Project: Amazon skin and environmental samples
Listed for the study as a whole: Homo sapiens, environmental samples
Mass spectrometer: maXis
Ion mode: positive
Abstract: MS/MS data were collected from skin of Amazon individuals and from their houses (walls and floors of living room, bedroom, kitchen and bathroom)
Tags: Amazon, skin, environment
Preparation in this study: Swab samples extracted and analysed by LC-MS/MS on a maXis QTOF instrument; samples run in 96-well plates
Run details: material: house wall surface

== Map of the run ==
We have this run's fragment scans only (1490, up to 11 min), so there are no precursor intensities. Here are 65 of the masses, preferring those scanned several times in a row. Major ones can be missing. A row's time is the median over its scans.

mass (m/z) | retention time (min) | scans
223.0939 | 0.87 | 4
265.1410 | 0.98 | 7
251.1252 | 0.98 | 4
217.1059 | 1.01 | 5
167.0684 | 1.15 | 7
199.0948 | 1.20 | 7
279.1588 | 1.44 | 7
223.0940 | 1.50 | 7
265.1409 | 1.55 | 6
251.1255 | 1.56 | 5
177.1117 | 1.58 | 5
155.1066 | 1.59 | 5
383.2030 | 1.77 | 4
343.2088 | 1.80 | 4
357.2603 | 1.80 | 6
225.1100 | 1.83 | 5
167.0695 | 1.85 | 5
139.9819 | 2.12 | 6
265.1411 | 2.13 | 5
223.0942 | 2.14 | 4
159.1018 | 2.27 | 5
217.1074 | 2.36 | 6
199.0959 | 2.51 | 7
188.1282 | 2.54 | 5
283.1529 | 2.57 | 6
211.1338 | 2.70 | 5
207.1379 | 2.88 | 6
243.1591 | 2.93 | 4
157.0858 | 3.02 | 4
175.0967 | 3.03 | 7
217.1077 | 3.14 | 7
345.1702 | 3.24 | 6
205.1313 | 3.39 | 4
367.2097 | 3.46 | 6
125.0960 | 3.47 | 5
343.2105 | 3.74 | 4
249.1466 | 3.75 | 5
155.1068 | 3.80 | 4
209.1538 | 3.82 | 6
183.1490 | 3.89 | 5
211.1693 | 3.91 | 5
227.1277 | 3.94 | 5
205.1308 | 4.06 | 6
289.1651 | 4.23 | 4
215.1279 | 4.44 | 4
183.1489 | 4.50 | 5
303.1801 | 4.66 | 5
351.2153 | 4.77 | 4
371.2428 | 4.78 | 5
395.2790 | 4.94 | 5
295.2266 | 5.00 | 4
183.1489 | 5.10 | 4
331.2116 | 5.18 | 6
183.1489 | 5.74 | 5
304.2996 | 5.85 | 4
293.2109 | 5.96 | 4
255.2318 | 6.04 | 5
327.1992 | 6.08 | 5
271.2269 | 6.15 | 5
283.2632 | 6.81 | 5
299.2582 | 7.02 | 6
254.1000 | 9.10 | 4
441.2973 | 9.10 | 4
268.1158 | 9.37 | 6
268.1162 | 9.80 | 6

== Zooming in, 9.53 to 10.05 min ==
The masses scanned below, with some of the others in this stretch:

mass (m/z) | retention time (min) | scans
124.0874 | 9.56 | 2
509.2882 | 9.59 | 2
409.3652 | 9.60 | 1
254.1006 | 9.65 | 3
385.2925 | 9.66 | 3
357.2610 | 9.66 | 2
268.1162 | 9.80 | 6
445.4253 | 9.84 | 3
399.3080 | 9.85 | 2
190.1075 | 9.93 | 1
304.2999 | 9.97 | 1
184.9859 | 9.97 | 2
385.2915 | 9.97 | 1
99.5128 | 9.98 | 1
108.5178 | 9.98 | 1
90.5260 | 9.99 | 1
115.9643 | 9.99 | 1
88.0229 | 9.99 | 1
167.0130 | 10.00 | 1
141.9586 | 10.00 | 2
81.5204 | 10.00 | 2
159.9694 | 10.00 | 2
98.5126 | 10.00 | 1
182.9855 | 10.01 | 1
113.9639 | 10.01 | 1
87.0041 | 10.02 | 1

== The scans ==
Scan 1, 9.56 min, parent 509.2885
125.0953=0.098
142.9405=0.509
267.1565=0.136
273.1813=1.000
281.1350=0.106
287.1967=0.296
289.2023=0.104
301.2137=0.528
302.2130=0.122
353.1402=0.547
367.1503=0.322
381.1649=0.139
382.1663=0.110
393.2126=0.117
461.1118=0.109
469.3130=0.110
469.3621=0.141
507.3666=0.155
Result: Ion formula probably C29H42NaO6+. Estimated probability 0.54.
Annotated peaks:
  381.1649: C21H26NaO5+ loss of C8H16O
  367.1503: C20H24NaO5+ loss of C9H18O
  301.2137: C18H30NaO2+
  289.2023: C15H29O5+
  287.1967: C17H28NaO2+
  281.1350: C13H22NaO5+
  273.1813: C16H26NaO2+
  267.1565: C13H24NaO4+
  125.0953: C8H13O+

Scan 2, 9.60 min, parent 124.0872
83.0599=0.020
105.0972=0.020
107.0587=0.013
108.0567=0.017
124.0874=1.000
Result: The ion is C6H10N3+. Estimated probability 1.00.
Annotated peaks:
  124.0874: precursor
  108.0567: C5H6N3+ loss of CH4
  83.0599: C4H7N2+ loss of C2H3N

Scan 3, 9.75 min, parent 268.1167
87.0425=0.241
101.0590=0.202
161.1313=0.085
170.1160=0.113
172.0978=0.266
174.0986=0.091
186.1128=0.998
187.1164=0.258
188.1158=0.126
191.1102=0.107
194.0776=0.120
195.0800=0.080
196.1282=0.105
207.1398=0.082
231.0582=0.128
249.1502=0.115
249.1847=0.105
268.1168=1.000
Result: Ion formula probably C11H19NNaO5+. A better scan would help confirm this. Estimated probability 0.72.
Possible structures for C11H19NO5 [M+Na]+ (probability):
  CC(=O)OCCCN(CCOC(C)=O)C(C)=O (in silico): 0.07
  CC(=O)OCCN1CCC(O)C1COC(C)=O: 0.04
  not listed: 0.89
Annotated peaks:
  268.1168: precursor
  194.0776: C8H13NNaO3+ loss of C3H6O2
  186.1128: C9H16NO3+ loss of C2H3NaO2
  172.0978: C8H14NO3+ loss of C3H5NaO2
  170.1160: C7H17NNaO2+ loss of C4H2O3
  101.0590: C5H9O2+ loss of C6H10NNaO3

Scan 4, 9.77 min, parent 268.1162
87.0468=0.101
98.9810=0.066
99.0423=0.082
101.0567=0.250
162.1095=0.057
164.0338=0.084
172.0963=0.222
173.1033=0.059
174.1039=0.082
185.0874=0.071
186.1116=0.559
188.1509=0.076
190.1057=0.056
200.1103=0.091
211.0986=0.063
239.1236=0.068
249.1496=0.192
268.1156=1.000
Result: Ion formula probably C11H19NNaO5+. A better scan would help confirm this.

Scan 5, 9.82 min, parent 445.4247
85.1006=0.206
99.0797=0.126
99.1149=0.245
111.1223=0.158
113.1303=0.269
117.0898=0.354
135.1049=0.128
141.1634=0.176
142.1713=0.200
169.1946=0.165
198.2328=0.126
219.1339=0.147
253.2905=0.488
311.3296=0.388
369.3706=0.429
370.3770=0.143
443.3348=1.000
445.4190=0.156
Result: Fragments with one fitting formula: 169.1946 C12H25+, 141.1634 C10H21+, 85.1006 C6H13+. Formula: undetermined. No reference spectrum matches.

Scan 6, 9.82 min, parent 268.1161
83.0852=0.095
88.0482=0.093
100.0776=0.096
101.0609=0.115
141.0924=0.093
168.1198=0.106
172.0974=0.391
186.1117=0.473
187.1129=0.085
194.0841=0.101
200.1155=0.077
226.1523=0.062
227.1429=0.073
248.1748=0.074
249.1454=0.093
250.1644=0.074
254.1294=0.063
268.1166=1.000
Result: Ion formula probably C11H19NNaO5+. A better scan would help confirm this.

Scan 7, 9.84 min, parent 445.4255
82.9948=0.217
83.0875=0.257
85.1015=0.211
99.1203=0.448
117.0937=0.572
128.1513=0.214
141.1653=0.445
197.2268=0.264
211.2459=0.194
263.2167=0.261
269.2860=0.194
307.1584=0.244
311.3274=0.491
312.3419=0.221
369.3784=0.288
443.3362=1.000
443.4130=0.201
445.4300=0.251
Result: Fragments with one fitting formula: 85.1015 C6H13+. Formula: undetermined. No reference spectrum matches.

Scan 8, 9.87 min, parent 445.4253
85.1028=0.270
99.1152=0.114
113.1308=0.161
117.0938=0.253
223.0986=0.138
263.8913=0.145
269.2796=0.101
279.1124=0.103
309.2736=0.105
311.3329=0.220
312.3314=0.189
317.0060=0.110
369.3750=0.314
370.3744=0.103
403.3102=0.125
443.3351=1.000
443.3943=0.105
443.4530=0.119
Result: Formula: undetermined. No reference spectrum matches.

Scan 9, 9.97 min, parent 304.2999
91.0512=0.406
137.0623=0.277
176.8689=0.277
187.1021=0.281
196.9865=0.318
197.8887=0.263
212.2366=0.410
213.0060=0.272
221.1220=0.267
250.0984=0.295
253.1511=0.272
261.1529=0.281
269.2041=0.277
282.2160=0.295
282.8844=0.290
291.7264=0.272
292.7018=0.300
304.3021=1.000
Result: Ion formula probably C21H38N+. Much of the strong signal is not assigned to this ion.

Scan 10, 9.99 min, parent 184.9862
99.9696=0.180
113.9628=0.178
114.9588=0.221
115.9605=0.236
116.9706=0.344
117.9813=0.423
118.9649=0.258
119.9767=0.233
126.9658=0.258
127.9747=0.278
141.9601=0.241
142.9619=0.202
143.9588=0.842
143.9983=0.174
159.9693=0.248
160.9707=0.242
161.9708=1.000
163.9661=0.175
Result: Likely inorganic or metal-containing ion. A better scan would help confirm this. Estimated probability 0.73.

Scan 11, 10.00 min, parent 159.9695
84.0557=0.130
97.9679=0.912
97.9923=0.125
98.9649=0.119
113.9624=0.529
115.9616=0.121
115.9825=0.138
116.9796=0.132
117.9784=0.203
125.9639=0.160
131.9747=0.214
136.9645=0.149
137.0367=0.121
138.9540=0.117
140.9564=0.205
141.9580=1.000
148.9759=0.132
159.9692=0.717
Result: Ion formula probably C4H2NO4S+. A better scan would help confirm this.

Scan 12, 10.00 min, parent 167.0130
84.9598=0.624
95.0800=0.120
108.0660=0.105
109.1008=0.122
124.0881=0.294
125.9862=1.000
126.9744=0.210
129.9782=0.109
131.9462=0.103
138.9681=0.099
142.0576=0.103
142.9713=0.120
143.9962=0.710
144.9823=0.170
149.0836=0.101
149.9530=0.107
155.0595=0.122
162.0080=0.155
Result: Formula: undetermined. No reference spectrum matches.

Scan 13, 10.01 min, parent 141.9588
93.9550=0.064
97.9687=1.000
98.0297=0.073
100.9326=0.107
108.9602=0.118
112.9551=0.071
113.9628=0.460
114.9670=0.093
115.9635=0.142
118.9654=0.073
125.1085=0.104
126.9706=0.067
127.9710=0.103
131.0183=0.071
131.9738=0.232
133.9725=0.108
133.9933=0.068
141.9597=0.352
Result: Likely inorganic or metal-containing ion. A better scan would help confirm this. Estimated probability 0.78.

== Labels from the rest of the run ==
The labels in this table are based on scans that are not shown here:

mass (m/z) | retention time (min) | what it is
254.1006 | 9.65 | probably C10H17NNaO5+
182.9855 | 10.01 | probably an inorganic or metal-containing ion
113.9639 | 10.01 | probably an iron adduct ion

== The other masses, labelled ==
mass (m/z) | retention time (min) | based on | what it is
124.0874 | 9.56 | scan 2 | C6H10N3+
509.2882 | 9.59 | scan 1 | tentatively C29H42NaO6+
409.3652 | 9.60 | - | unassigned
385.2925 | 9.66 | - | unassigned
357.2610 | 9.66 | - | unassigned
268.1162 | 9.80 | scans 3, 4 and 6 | tentatively C11H19NNaO5+
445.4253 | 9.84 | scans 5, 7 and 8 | unassigned
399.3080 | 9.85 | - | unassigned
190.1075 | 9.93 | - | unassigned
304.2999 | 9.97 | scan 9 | tentatively C21H38N+ (the spectrum may be mixed)
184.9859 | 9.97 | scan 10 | probably an inorganic or metal-containing ion
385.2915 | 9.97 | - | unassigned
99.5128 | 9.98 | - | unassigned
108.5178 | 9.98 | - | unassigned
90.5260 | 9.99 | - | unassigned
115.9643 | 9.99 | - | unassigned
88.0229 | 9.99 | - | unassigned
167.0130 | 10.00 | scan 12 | unassigned
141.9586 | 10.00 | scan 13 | probably an inorganic or metal-containing ion
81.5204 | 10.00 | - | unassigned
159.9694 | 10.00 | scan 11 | tentatively C4H2NO4S+
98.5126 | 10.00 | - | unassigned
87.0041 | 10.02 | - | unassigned